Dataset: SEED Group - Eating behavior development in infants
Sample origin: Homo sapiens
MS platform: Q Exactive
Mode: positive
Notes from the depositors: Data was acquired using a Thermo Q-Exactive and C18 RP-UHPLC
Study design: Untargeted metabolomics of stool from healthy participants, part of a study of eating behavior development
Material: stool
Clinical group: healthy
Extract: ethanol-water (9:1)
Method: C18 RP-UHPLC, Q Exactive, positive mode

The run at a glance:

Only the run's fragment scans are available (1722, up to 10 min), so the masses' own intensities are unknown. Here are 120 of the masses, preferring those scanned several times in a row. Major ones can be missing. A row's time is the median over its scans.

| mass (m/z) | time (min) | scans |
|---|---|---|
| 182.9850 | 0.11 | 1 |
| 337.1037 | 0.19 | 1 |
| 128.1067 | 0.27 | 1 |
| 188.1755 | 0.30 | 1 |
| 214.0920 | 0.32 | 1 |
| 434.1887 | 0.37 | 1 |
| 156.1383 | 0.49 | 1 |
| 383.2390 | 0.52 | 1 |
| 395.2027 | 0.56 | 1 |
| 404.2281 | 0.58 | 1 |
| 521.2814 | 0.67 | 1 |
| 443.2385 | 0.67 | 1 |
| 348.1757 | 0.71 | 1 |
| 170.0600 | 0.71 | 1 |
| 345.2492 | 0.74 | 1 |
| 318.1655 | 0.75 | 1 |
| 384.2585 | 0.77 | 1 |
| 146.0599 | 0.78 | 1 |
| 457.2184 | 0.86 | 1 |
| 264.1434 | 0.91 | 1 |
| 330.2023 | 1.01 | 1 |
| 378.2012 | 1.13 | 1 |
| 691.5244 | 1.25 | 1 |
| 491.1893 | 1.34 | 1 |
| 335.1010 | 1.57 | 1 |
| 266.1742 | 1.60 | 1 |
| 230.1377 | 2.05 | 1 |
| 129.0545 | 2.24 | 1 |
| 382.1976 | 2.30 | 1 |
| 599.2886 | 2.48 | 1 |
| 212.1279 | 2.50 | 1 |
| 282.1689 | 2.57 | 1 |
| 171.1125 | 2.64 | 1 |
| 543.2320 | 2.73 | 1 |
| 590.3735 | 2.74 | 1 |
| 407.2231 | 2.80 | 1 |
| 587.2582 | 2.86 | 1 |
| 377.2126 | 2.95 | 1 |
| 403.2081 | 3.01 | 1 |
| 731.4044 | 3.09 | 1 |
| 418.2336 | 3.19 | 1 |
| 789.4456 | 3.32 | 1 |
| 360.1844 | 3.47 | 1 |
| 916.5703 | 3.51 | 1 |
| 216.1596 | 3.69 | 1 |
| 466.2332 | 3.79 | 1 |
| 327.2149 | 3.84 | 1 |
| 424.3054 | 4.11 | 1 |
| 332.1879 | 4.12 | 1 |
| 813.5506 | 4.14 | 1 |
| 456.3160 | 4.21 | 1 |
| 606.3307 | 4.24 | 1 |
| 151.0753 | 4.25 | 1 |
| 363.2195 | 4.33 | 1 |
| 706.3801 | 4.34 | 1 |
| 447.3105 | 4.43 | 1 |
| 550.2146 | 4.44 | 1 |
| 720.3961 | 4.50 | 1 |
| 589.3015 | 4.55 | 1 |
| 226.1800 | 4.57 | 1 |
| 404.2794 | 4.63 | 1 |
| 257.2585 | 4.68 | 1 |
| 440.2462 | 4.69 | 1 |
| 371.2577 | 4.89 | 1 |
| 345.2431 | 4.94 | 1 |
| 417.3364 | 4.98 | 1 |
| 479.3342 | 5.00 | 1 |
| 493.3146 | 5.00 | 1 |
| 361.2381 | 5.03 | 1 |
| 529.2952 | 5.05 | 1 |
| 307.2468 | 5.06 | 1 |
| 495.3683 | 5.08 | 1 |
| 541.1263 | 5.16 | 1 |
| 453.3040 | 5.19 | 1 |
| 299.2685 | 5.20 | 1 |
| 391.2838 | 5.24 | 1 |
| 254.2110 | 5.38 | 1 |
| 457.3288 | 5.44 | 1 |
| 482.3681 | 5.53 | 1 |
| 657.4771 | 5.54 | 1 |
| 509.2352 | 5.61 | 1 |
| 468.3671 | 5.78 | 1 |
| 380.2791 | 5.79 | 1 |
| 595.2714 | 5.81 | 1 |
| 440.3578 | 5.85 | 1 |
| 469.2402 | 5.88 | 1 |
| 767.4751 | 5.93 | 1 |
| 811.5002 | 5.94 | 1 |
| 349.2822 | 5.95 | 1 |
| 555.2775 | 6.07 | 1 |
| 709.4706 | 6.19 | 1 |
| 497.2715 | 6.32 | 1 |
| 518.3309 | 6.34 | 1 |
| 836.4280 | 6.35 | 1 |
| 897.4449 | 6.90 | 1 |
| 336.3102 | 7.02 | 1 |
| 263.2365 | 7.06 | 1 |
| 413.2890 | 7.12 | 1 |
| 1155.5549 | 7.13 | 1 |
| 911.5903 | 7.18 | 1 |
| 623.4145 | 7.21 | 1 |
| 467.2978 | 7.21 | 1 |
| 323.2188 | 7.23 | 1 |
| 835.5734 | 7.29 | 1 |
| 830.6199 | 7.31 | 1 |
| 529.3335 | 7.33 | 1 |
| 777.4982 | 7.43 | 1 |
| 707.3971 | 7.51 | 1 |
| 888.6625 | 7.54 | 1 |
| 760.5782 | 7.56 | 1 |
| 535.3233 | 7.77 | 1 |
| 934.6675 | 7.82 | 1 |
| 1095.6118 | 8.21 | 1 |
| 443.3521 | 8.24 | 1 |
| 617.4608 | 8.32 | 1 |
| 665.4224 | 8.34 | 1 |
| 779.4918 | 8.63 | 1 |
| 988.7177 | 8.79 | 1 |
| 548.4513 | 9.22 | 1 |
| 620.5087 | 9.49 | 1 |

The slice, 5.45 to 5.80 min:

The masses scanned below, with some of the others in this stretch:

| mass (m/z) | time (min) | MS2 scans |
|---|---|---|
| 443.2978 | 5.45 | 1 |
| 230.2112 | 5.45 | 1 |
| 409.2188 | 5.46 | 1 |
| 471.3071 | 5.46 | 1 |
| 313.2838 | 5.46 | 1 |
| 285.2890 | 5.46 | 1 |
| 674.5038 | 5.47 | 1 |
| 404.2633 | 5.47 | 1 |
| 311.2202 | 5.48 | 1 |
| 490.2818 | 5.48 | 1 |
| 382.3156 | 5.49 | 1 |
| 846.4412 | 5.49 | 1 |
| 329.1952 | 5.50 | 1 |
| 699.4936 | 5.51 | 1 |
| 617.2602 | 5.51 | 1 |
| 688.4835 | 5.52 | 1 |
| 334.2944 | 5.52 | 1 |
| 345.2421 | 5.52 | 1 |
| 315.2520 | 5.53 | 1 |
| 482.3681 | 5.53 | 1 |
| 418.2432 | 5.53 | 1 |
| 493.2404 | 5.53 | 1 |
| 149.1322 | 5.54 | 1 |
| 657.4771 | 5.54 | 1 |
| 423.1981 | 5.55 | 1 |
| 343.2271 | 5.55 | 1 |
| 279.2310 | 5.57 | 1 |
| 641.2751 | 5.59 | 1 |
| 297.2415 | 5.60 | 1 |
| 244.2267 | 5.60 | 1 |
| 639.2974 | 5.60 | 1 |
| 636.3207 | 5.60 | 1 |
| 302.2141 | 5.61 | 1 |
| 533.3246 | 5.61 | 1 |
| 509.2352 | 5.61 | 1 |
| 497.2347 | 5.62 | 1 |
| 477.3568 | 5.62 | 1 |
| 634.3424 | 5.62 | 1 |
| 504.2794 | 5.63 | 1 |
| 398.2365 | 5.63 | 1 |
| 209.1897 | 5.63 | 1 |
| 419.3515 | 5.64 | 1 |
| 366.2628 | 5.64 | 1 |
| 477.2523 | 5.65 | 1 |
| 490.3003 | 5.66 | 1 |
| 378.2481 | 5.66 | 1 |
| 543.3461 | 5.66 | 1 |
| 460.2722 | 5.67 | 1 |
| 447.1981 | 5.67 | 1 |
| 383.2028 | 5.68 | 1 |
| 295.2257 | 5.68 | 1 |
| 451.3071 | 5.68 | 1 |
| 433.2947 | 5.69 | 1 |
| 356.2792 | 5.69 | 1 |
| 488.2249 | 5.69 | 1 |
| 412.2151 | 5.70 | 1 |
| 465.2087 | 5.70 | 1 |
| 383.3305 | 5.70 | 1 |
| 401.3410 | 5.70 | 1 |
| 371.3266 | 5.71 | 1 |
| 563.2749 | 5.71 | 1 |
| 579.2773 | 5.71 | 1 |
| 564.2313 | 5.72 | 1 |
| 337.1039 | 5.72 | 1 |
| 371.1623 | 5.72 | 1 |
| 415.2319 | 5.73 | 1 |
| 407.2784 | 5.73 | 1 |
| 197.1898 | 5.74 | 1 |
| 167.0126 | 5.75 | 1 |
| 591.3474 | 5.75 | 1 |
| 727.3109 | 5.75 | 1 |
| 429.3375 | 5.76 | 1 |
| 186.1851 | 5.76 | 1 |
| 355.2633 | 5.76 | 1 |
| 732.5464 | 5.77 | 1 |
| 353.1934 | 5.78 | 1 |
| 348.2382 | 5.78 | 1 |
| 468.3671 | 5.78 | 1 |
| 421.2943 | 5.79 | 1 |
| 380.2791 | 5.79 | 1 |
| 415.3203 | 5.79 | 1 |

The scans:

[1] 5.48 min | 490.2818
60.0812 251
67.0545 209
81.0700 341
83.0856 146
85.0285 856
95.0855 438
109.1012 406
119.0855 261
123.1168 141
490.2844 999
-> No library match. Candidate ion formulas, none certain: C24H44NO7S+ 0.36. Small ions: 123.1168 C9H15+, 119.0855 C9H11+, 109.1012 C8H13+, 95.0855 C7H11+, 85.0285 C4H5O2+, 83.0856 C6H11+, 81.0700 C6H9+, 67.0545 C5H7+, 60.0812 C3H10N+. Commonly read as 85.0285 (the acylcarnitine marker), though other structures fit.

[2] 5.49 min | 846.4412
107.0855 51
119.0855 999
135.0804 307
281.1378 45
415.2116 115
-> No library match. No confident formula. Small ions: 135.0804 C9H11O+, 119.0855 C9H11+, 107.0855 C8H11+.

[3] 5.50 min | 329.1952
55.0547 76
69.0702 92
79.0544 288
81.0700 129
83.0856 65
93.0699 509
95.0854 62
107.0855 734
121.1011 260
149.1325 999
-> Ion C17H29O6+, likely [M+H]+ of C17H28O6; structure open. Confidence 0.87. Class: Carboxylic acids and derivatives.
Peak assignments:
  m/z 149.1325 C11H17+ (C6H12O6 lost)
  m/z 121.1011 C9H13+
  m/z 107.0855 C8H11+
  m/z 95.0854 C7H11+
  m/z 93.0699 C7H9+
  m/z 83.0856 C6H11+
  m/z 81.0700 C6H9+
  m/z 79.0544 C6H7+
  m/z 69.0702 C5H9+
  m/z 55.0547 C4H7+

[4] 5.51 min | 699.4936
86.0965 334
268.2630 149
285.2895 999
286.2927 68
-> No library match. Candidate ion formulas, none certain: C41H67N2O7+ 0.39. Small ions: 86.0965 C5H12N+. Commonly read as 86.0965 (leucine or isoleucine immonium), though other structures fit.

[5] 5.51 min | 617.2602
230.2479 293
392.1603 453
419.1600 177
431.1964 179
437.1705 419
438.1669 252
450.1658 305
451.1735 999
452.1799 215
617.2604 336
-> Tentative composition C33H37N4O8+. This spectrum alone may not be enough to confirm it. Confidence 0.64.
Peak assignments:
  m/z 617.2604 precursor
  m/z 452.1799 C24H26N3O6+ (C9H11NO2 lost)
  m/z 450.1658 C24H24N3O6+ (C9H13NO2 lost)
  m/z 438.1669 C23H24N3O6+ (C10H13NO2 lost)
  m/z 437.1705 C24H25N2O6+ (C9H12N2O2 lost)
  m/z 431.1964 C26H27N2O4+ (C7H10N2O4 lost)
  m/z 419.1600 C24H23N2O5+ (C9H14N2O3 lost)
  m/z 392.1603 C22H22N3O4+

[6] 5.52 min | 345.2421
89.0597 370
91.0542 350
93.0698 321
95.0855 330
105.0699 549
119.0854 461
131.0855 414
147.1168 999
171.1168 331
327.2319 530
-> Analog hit: FA 20:5;O | [M+H-H2O]+ | delta +44.0262 | +C2H4O. Ion formula C22H33O3+. The link is tentative.
Peak assignments:
  m/z 327.2319 C22H31O2+ (H2O lost)
  m/z 171.1168 C13H15+ (C9H18O3 lost)
  m/z 147.1168 C11H15+ (C11H18O3 lost)
  m/z 131.0855 C10H11+
  m/z 119.0854 C9H11+
  m/z 105.0699 C8H9+
  m/z 95.0855 C7H11+
  m/z 93.0698 C7H9+
  m/z 91.0542 C7H7+

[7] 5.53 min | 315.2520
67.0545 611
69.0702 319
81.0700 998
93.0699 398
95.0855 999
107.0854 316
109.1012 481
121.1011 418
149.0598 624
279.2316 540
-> FA 18:1;O2, C18H34O4, [M+H]+ (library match). (fatty acid).
Peak assignments:
  m/z 279.2316 C18H31O2+ (2 H2O lost)
  m/z 121.1011 C9H13+
  m/z 109.1012 C8H13+
  m/z 107.0854 C8H11+
  m/z 95.0855 C7H11+
  m/z 93.0699 C7H9+
  m/z 81.0700 C6H9+
  m/z 69.0702 C5H9+
  m/z 67.0545 C5H7+

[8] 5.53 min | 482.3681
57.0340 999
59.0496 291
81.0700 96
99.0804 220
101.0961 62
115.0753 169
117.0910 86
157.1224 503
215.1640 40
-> Ion C24H52NO8+, likely [M+NH4]+ of C24H48O8; structure open. Confidence 0.88.
Peak assignments:
  m/z 215.1640 C12H23O3+
  m/z 157.1224 C9H17O2+
  m/z 117.0910 C6H13O2+
  m/z 115.0753 C6H11O2+
  m/z 101.0961 C6H13O+
  m/z 99.0804 C6H11O+
  m/z 81.0700 C6H9+
  m/z 59.0496 C3H7O+
  m/z 57.0340 C3H5O+
Ranked candidates for C24H48O8 [M+NH4]+:
  C=CCOCC(C)OCC(C)OCC(C)OCC(C)OCC(C)OCC(C)OCC(C)O (in silico): 0.10
  1,5,9,13,17,21,25,29-octaoxacyclodotriacontane, C1COCCCOCCCOCCCOCCCOCCCOCCCOCCCOC1: 0.08
  none of these: 0.82

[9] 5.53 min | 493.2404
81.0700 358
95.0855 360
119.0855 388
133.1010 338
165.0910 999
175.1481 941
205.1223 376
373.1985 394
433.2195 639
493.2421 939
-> Ion C24H38NaO9+, likely [M+Na]+ of C24H38O9; structure open. Confidence 0.86.
Peak assignments:
  m/z 493.2421 precursor
  m/z 433.2195 C22H34NaO7+ (C2H4O2 lost)
  m/z 373.1985 C20H30NaO5+ (C4H8O4 lost)
  m/z 205.1223 C13H17O2+
  m/z 175.1481 C13H19+
  m/z 165.0910 C10H13O2+
  m/z 119.0855 C9H11+
  m/z 95.0855 C7H11+
  m/z 81.0700 C6H9+

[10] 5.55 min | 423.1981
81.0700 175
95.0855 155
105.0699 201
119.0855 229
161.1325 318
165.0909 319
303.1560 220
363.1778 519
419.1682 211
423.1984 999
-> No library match. Candidate ion formulas, none certain: C17H31N2O10+ 0.14. Losses from the precursor: C2H4O2 to 363.1778. Small ions: 161.1325 C12H17+, 119.0855 C9H11+, 105.0699 C8H9+, 95.0855 C7H11+, 81.0700 C6H9+.

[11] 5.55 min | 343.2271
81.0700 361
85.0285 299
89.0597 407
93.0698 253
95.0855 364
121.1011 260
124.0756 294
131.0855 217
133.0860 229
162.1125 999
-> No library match. No confident formula. Small ions: 131.0855 C10H11+, 124.0756 C7H10NO+, 121.1011 C9H13+, 95.0855 C7H11+, 93.0698 C7H9+, 89.0597 C4H9O2+, 85.0285 C4H5O2+, 81.0700 C6H9+. Commonly read as 89.0597 (polyethylene glycol unit), though other structures fit.

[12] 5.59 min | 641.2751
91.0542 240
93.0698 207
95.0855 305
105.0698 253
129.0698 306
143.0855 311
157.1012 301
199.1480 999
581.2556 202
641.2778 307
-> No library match. Candidate ion formulas, none certain: C26H45N2O16+ 0.56; C38H41O9+ 0.17. Under C26H45N2O16+: peaks explained: 581.2556 C24H41N2O14+, 199.1480 C15H19+, 157.1012 C12H13+, 143.0855 C11H11+, 129.0698 C10H9+, 105.0698 C8H9+, 95.0855 C7H11+, 93.0698 C7H9+, 91.0542 C7H7+. Losses from the precursor: C2H4O2 to 581.2556.

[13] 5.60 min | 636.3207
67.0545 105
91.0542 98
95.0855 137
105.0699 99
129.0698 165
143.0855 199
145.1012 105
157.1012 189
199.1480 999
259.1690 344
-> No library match. No confident formula. Small ions: 157.1012 C12H13+, 145.1012 C11H13+, 143.0855 C11H11+, 129.0698 C10H9+, 105.0699 C8H9+, 95.0855 C7H11+, 91.0542 C7H7+, 67.0545 C5H7+.

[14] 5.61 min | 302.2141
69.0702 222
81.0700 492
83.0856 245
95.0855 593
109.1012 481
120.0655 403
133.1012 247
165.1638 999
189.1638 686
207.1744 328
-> Tentative composition C16H32NO2S+. Confidence 0.81.
Peak assignments:
  m/z 207.1744 C14H23O+
  m/z 189.1638 C14H21+
  m/z 165.1638 C12H21+ (C4H11NO2S lost)
  m/z 109.1012 C8H13+ (C8H19NO2S lost)
  m/z 95.0855 C7H11+
  m/z 83.0856 C6H11+
  m/z 81.0700 C6H9+
  m/z 69.0702 C5H9+

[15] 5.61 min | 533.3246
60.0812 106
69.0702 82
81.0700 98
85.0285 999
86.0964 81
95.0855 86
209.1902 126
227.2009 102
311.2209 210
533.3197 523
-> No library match. Candidate ion formulas, none certain: C26H49N2O7S+ 0.62. Under C26H49N2O7S+: peaks explained: 311.2209 C18H31O4+, 227.2009 C14H27O2+, 209.1902 C14H25O+, 95.0855 C7H11+, 86.0964 C5H12N+, 85.0285 C4H5O2+, 81.0700 C6H9+, 69.0702 C5H9+, 60.0812 C3H10N+.

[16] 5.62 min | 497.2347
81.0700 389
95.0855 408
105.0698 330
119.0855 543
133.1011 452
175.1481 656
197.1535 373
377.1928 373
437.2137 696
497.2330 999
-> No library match. Candidate ion formulas, none certain: C20H37N2O12+ 0.18; C23H38NaO10+ 0.10. Losses from the precursor: C2H4O2 to 437.2137. Small ions: 119.0855 C9H11+, 105.0698 C8H9+, 95.0855 C7H11+, 81.0700 C6H9+.

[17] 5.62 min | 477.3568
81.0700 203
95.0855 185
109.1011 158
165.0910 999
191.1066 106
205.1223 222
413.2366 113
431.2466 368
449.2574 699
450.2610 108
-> Ion C29H49O5+, likely [M+H]+ of C29H48O5; structure open. Confidence 0.93. Class: Prenol lipids.
Peak assignments:
  m/z 205.1223 C13H17O2+
  m/z 191.1066 C12H15O2+
  m/z 165.0910 C10H13O2+
  m/z 109.1011 C8H13+
  m/z 95.0855 C7H11+
  m/z 81.0700 C6H9+

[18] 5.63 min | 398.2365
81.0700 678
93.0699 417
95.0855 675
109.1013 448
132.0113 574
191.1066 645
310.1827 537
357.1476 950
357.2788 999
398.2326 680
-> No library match. No confident formula. Small ions: 109.1013 C8H13+, 95.0855 C7H11+, 93.0699 C7H9+, 81.0700 C6H9+.

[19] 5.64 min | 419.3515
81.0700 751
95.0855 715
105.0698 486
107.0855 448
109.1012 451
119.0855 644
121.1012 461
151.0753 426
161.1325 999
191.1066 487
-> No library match. No confident formula. Small ions: 161.1325 C12H17+, 121.1012 C9H13+, 119.0855 C9H11+, 109.1012 C8H13+, 107.0855 C8H11+, 105.0698 C8H9+, 95.0855 C7H11+, 81.0700 C6H9+.

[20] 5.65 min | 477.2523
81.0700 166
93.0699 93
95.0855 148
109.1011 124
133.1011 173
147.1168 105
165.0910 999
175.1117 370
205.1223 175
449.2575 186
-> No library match. Candidate ion formulas, none certain: C24H37N4O4S+ 0.30; C32H33N2O2+ 0.13. Losses from the precursor: CO to 449.2575. Small ions: 147.1168 C11H15+, 109.1011 C8H13+, 95.0855 C7H11+, 93.0699 C7H9+, 81.0700 C6H9+.

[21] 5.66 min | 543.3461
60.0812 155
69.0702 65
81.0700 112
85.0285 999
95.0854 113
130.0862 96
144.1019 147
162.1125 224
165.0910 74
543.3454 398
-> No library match. Candidate ion formulas, none certain: C28H51N2O6S+ 0.61. Under C28H51N2O6S+: peaks explained: 165.0910 C10H13O2+, 162.1125 C7H16NO3+, 144.1019 C7H14NO2+, 130.0862 C6H12NO2+, 95.0854 C7H11+, 85.0285 C4H5O2+, 81.0700 C6H9+, 69.0702 C5H9+, 60.0812 C3H10N+.

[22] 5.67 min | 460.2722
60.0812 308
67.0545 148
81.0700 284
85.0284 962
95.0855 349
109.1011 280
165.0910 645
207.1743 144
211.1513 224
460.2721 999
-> Tentative composition C23H42NO6S+. Confidence 0.67.
Peak assignments:
  m/z 460.2721 precursor
  m/z 211.1513 C13H23S+
  m/z 207.1743 C14H23O+
  m/z 165.0910 C10H13O2+
  m/z 109.1011 C8H13+
  m/z 95.0855 C7H11+
  m/z 85.0284 C4H5O2+
  m/z 81.0700 C6H9+
  m/z 67.0545 C5H7+
  m/z 60.0812 C3H10N+

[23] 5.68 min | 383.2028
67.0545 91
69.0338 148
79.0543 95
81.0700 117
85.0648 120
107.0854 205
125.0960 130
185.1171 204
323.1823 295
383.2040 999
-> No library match. No confident formula. Losses from the precursor: C2H4O2 to 323.1823. Small ions: 125.0960 C8H13O+, 107.0854 C8H11+, 85.0648 C5H9O+, 81.0700 C6H9+, 79.0543 C6H7+, 69.0338 C4H5O+, 67.0545 C5H7+.

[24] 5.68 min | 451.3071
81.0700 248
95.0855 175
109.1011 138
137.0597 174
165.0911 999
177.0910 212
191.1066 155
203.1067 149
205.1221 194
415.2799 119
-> Tentative composition C26H43O6+. Confidence 0.74.
Peak assignments:
  m/z 205.1221 C13H17O2+
  m/z 203.1067 C13H15O2+
  m/z 191.1066 C12H15O2+
  m/z 177.0910 C11H13O2+
  m/z 165.0911 C10H13O2+
  m/z 137.0597 C8H9O2+
  m/z 109.1011 C8H13+
  m/z 95.0855 C7H11+
  m/z 81.0700 C6H9+

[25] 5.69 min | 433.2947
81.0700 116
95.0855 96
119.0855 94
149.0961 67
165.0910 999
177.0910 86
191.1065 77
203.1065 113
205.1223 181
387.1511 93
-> Ion formula C26H41O5+; adduct and structure open. Confidence 0.99.
Peak assignments:
  m/z 205.1223 C13H17O2+
  m/z 203.1065 C13H15O2+
  m/z 191.1065 C12H15O2+
  m/z 177.0910 C11H13O2+
  m/z 165.0910 C10H13O2+
  m/z 149.0961 C10H13O+
  m/z 119.0855 C9H11+
  m/z 95.0855 C7H11+
  m/z 81.0700 C6H9+

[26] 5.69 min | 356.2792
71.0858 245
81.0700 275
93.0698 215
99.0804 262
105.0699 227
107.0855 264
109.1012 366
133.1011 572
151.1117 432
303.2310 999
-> Ion C20H38NO4+, likely [M+NH4]+ of C20H34O4; structure open. Confidence 0.99.
Peak assignments:
  m/z 303.2310 C20H31O2+ (2 H2O + NH3 lost)
  m/z 151.1117 C10H15O+
  m/z 109.1012 C8H13+
  m/z 107.0855 C8H11+
  m/z 105.0699 C8H9+
  m/z 99.0804 C6H11O+
  m/z 93.0698 C7H9+
  m/z 81.0700 C6H9+
  m/z 71.0858 C5H11+

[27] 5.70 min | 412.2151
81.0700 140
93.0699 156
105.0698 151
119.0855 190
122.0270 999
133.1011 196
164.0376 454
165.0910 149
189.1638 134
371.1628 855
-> Ion C21H34NO5S+, likely [M+H]+ of C21H33NO5S; structure open. Confidence 0.88. Class: Carboxylic acids and derivatives.
Peak assignments:
  m/z 189.1638 C14H21+
  m/z 165.0910 C10H13O2+
  m/z 164.0376 C5H10NO3S+
  m/z 122.0270 C3H8NO2S+
  m/z 119.0855 C9H11+
  m/z 105.0698 C8H9+
  m/z 93.0699 C7H9+
  m/z 81.0700 C6H9+
Ranked candidates for C21H33NO5S [M+H]+:
  CCCCCCCC=CC=CC=CC(CC(=O)O)SCC(NC(C)=O)C(=O)O (in silico): 0.14
  CCCCCC=CC=CC=CC(CCCC(=O)O)SCC(NC(C)=O)C(=O)O (in silico): 0.03
  none of these: 0.83

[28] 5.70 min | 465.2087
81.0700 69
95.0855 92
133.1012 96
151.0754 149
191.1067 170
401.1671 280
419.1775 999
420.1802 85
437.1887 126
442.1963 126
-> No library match. Candidate ion formulas, none certain: C19H33N2O11+ 0.10. Small ions: 95.0855 C7H11+, 81.0700 C6H9+.

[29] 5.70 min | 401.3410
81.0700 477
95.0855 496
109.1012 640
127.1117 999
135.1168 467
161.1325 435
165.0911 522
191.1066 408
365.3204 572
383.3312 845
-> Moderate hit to 24-oxocholesterol (LMST01010133), C1=C2CC(O)CCC2(C)C2CCC3(C)C(C(C)CCC(=O)C(C)C)CCC3C2C1; C27H44O2 as [M+H]+. The formula is firmer than the structure. Compound class: Lipids and lipid-like molecules / Steroids and steroid derivatives.
Peak assignments:
  m/z 383.3312 C27H43O+ (H2O lost)
  m/z 365.3204 C27H41+ (2 H2O lost)
  m/z 161.1325 C12H17+
  m/z 135.1168 C10H15+
  m/z 127.1117 C8H15O+
  m/z 109.1012 C8H13+
  m/z 95.0855 C7H11+
  m/z 81.0700 C6H9+

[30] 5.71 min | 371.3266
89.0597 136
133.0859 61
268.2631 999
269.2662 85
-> [M]+ of C21H43N2O3. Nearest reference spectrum Myristamidopropyl betaine, C(CCCCCCCCCCCC)C(=O)NCCC[N+](C)(C)CC(=O)O; the fit is partial, so an isomer is as likely. Branching and double-bond position are not determined by this spectrum.
Peak assignments:
  m/z 268.2631 C17H34NO+ (C4H9NO2 lost)

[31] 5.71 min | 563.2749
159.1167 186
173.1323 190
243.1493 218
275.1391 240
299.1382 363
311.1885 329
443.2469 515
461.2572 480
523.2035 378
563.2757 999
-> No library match. No confident formula. Small ions: 173.1323 C13H17+, 159.1167 C12H15+.

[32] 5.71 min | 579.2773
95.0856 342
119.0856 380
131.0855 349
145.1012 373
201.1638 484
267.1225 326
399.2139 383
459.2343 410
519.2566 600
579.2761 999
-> Tentative composition C28H44NaO11+. Confidence 0.59.
Peak assignments:
  m/z 579.2761 precursor
  m/z 519.2566 C26H40NaO9+ (C2H4O2 lost)
  m/z 459.2343 C24H36NaO7+ (C4H8O4 lost)
  m/z 399.2139 C22H32NaO5+ (C6H12O6 lost)
  m/z 267.1225 C14H19O5+
  m/z 201.1638 C15H21+
  m/z 145.1012 C11H13+
  m/z 131.0855 C10H11+
  m/z 119.0856 C9H11+
  m/z 95.0856 C7H11+

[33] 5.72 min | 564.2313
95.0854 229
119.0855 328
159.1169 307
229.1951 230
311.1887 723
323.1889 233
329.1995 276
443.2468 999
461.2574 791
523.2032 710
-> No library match. No confident formula. Small ions: 159.1169 C12H15+, 119.0855 C9H11+, 95.0854 C7H11+.

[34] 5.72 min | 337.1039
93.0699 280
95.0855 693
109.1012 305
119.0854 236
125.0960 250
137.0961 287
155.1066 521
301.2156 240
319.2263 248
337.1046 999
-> [M+Na]+ of C18H18O5, probably Diethylene glycol dibenzoate, O=C(OCCOCCOC(=O)c1ccccc1)c1ccccc1. This ion alone may not settle the call. Confidence 0.74.
Peak assignments:
  m/z 337.1046 precursor
  m/z 137.0961 C9H13O+
  m/z 125.0960 C8H13O+
  m/z 119.0854 C9H11+
  m/z 109.1012 C8H13+
  m/z 95.0855 C7H11+
  m/z 93.0699 C7H9+

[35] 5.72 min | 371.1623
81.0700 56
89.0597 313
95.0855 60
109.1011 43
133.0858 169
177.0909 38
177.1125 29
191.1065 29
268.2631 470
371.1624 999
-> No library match. No confident formula. Small ions: 109.1011 C8H13+, 95.0855 C7H11+, 89.0597 C4H9O2+, 81.0700 C6H9+. Commonly read as 89.0597 (polyethylene glycol unit), though other structures fit.

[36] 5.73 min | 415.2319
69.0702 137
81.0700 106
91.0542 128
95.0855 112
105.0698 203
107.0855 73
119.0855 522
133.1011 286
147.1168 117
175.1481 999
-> Ion C21H35O8+, likely [M+H]+ of C21H34O8; structure open. Confidence 0.89.
Peak assignments:
  m/z 175.1481 C13H19+
  m/z 147.1168 C11H15+
  m/z 119.0855 C9H11+
  m/z 107.0855 C8H11+
  m/z 105.0698 C8H9+
  m/z 95.0855 C7H11+
  m/z 91.0542 C7H7+
  m/z 81.0700 C6H9+
  m/z 69.0702 C5H9+
Ranked candidates for C21H34O8 [M+H]+:
  CC(=O)OC(C)C=CC1=C(C)CC(OC2OC(CO)C(O)C(O)C2O)CC1(C)C (in silico): 0.11
  none of these: 0.89

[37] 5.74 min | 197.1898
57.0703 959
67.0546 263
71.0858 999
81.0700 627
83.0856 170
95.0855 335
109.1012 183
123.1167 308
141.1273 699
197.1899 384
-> Ion formula C13H25O+; adduct and structure open. Confidence 0.99.
Peak assignments:
  m/z 197.1899 precursor
  m/z 141.1273 C9H17O+ (C4H8 lost)
  m/z 123.1167 C9H15+ (C4H10O lost)
  m/z 109.1012 C8H13+ (C5H12O lost)
  m/z 95.0855 C7H11+ (C6H14O lost)
  m/z 83.0856 C6H11+ (C7H14O lost)
  m/z 81.0700 C6H9+ (C7H16O lost)
  m/z 71.0858 C5H11+ (C8H14O lost)
  m/z 67.0546 C5H7+ (C8H18O lost)
  m/z 57.0703 C4H9+ (C9H16O lost)

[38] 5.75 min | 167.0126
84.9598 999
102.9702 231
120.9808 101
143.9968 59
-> Likely inorganic or metal-containing ion. Confidence 0.80.

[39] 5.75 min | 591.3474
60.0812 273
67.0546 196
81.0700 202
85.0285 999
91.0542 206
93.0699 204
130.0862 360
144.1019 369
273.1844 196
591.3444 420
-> Tentative composition C28H51N2O11+. This ion alone may not settle the call. Confidence 0.81.
Peak assignments:
  m/z 591.3444 precursor
  m/z 273.1844 C18H25O2+
  m/z 144.1019 C7H14NO2+
  m/z 130.0862 C6H12NO2+
  m/z 93.0699 C7H9+
  m/z 91.0542 C7H7+
  m/z 85.0285 C4H5O2+
  m/z 81.0700 C6H9+
  m/z 67.0546 C5H7+
  m/z 60.0812 C3H10N+

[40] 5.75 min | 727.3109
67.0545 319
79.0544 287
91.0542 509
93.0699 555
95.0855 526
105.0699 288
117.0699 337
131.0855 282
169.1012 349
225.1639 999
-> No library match. Candidate ion formulas, none certain: C42H47O11+ 0.50; C30H51N2O18+ 0.31. Small ions: 169.1012 C13H13+, 131.0855 C10H11+, 117.0699 C9H9+, 105.0699 C8H9+, 95.0855 C7H11+, 93.0699 C7H9+, 91.0542 C7H7+, 79.0544 C6H7+, 67.0545 C5H7+. Commonly read as 91.0542 (benzyl or tropylium), though other structures fit.

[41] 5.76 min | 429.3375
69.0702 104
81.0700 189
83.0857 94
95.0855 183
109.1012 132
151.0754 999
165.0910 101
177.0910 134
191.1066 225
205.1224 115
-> Ion C28H45O3+, likely [M+H]+ of C28H44O3; structure open. Confidence 0.70. Class: Prenol lipids.
Peak assignments:
  m/z 205.1224 C13H17O2+
  m/z 191.1066 C12H15O2+
  m/z 177.0910 C11H13O2+
  m/z 165.0910 C10H13O2+
  m/z 151.0754 C9H11O2+
  m/z 109.1012 C8H13+
  m/z 95.0855 C7H11+
  m/z 83.0857 C6H11+
  m/z 81.0700 C6H9+
  m/z 69.0702 C5H9+
Ranked candidates for C28H44O3 [M+H]+:
  CC(C)=CCCC(C)=CCCC(C)=CCCC(C)(O)CCc1cc(O)c(C)c(C)c1O: 0.06
  CC(C)=CCCC(C)=CCCC(C)=CCCC(C)(O)CCc1c(C)c(O)cc(C)c1O: 0.04
  none of these: 0.90

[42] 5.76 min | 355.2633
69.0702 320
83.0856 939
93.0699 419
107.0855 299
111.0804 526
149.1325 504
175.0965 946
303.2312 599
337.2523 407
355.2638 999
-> Tentative composition C24H35O2+. Confidence 0.86.
Peak assignments:
  m/z 355.2638 precursor
  m/z 337.2523 C24H33O+ (H2O lost)
  m/z 303.2312 C20H31O2+ (C4H4 lost)
  m/z 149.1325 C11H17+
  m/z 111.0804 C7H11O+
  m/z 107.0855 C8H11+
  m/z 93.0699 C7H9+
  m/z 83.0856 C6H11+
  m/z 69.0702 C5H9+

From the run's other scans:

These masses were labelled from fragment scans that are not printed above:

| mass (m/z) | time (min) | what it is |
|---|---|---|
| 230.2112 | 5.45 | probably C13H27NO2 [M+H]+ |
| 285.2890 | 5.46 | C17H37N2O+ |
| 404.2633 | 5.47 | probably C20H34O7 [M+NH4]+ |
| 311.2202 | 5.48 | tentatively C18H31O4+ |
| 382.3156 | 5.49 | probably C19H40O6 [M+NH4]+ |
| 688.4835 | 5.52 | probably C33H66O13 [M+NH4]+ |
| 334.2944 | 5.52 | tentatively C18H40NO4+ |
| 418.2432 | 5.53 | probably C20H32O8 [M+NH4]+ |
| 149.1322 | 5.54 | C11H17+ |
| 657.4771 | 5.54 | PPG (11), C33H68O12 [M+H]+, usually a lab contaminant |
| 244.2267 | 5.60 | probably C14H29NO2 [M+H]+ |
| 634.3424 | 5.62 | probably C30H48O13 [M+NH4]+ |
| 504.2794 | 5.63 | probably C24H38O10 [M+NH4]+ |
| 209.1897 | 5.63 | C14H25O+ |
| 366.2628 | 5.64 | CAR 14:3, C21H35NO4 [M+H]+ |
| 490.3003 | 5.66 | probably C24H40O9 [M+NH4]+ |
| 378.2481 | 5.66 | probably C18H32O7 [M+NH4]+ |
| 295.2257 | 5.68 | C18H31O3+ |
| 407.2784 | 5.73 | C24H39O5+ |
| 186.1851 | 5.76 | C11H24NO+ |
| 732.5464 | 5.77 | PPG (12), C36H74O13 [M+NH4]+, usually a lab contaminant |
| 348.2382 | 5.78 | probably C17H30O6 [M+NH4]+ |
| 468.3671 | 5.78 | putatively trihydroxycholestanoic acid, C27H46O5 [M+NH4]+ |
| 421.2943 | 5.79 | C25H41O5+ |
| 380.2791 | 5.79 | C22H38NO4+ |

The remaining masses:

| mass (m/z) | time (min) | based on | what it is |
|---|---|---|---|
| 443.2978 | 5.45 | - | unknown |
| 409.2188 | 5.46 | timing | probably [M+Na]+ of the molecule that gives 404.2633 (C20H34O7) |
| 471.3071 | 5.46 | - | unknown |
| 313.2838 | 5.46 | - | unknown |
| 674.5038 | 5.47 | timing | probably [M+NH4]+ of the molecule that gives 657.4771 (PPG (11)), usually a lab contaminant |
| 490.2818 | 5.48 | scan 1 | unknown |
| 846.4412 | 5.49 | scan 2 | unknown |
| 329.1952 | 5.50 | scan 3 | probably C17H28O6 [M+H]+ |
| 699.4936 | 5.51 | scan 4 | unknown |
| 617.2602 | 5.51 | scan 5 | tentatively C33H37N4O8+ |
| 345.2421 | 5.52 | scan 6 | C22H33O3+ |
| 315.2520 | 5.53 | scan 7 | putatively FA 18:1;O2, C18H34O4 [M+H]+ |
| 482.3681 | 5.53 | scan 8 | probably C24H48O8 [M+NH4]+ |
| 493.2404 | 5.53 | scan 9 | probably C24H38O9 [M+Na]+ |
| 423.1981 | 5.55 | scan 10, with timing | probably [M+Na]+ of the molecule that gives 418.2432 (C20H32O8) |
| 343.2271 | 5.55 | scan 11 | unknown |
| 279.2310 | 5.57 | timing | probably [M+H-2H2O]+ of the molecule that gives 315.2520 (putatively FA 18:1;O2) |
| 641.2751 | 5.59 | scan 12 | unknown |
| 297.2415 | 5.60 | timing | probably [M+H-H2O]+ of the molecule that gives 315.2520 (putatively FA 18:1;O2) |
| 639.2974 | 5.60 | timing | probably [M+Na]+ of the molecule that gives 634.3424 (C30H48O13) |
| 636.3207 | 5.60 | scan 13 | unknown |
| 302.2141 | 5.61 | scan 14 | tentatively C16H32NO2S+ |
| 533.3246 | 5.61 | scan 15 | unknown |
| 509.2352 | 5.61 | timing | probably [M+Na]+ of the molecule that gives 504.2794 (C24H38O10) |
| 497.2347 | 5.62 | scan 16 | unknown |
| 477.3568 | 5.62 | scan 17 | probably C29H48O5 [M+H]+ |
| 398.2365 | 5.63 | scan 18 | unknown |
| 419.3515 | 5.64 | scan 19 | unknown |
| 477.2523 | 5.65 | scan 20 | unknown |
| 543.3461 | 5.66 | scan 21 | unknown |
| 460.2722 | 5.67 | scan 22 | tentatively C23H42NO6S+ |
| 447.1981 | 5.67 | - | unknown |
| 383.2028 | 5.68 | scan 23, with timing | probably [M+Na]+ of the molecule that gives 378.2481 (C18H32O7) |
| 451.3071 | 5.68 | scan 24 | tentatively C26H43O6+ |
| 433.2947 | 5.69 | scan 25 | C26H41O5+ |
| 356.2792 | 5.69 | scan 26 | probably C20H34O4 [M+NH4]+ |
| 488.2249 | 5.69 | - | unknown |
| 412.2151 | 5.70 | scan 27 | probably C21H33NO5S [M+H]+ |
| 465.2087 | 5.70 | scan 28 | unknown |
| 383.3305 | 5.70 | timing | probably [M+H-H2O]+ of the molecule that gives 401.3410 (tentatively 24-oxocholesterol (LMST01010133) or an isomer) |
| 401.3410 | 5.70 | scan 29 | tentatively 24-oxocholesterol (LMST01010133) or an isomer, C27H44O2 [M+H]+ |
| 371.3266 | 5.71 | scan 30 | tentatively Myristamidopropyl betaine or an isomer, C21H43N2O3 [M]+, usually a lab contaminant |
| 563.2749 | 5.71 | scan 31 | unknown |
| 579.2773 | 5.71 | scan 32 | tentatively C28H44NaO11+ |
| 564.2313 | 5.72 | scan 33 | unknown |
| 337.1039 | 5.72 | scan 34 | likely Diethylene glycol dibenzoate, C18H18O5 [M+Na]+, usually a lab contaminant |
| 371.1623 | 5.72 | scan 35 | unknown |
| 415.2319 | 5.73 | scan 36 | probably C21H34O8 [M+H]+ |
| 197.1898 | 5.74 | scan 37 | C13H25O+ |
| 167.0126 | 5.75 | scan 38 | probably an inorganic or metal-containing ion |
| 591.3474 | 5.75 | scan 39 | tentatively C28H51N2O11+ |
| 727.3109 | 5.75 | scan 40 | unknown |
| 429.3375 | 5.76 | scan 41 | probably C28H44O3 [M+H]+ |
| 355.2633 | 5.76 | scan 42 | tentatively C24H35O2+ |
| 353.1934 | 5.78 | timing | probably [M+Na]+ of the molecule that gives 348.2382 (C17H30O6) |
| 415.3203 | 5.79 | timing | probably [M+H-2H2O]+ of the molecule that gives 468.3671 (putatively trihydroxycholestanoic acid) |

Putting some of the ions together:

- At 5.47 min, 2 masses probably come from one molecule, C20H34O7: 404.2633 [M+NH4]+ and 409.2188 [M+Na]+.
- At 5.53 min, 3 masses probably come from one molecule, putatively FA 18:1;O2 (C18H34O4): 315.2520 [M+H]+, 297.2415 [M+H-H2O]+ and 279.2310 [M+H-2H2O]+.
- At 5.53 min, 2 masses probably come from one molecule, C20H32O8: 418.2432 [M+NH4]+ and 423.1981 [M+Na]+.
- At 5.54 min, 2 masses probably come from one molecule, PPG (11) (C33H68O12), usually a lab contaminant: 657.4771 [M+H]+ and 674.5038 [M+NH4]+.
- At 5.62 min, 2 masses probably come from one molecule, C30H48O13: 634.3424 [M+NH4]+ and 639.2974 [M+Na]+.
- At 5.63 min, 2 masses probably come from one molecule, C24H38O10: 504.2794 [M+NH4]+ and 509.2352 [M+Na]+.
- At 5.66 min, 2 masses probably come from one molecule, C18H32O7: 378.2481 [M+NH4]+ and 383.2028 [M+Na]+.
- At 5.70 min, 2 masses probably come from one molecule, tentatively 24-oxocholesterol (LMST01010133) or an isomer (C27H44O2): 401.3410 [M+H]+ and 383.3305 [M+H-H2O]+.
- At 5.78 min, 2 masses probably come from one molecule, C17H30O6: 348.2382 [M+NH4]+ and 353.1934 [M+Na]+.
- At 5.78 min, 2 masses probably come from one molecule, putatively trihydroxycholestanoic acid (C27H46O5): 468.3671 [M+NH4]+ and 415.3203 [M+H-2H2O]+.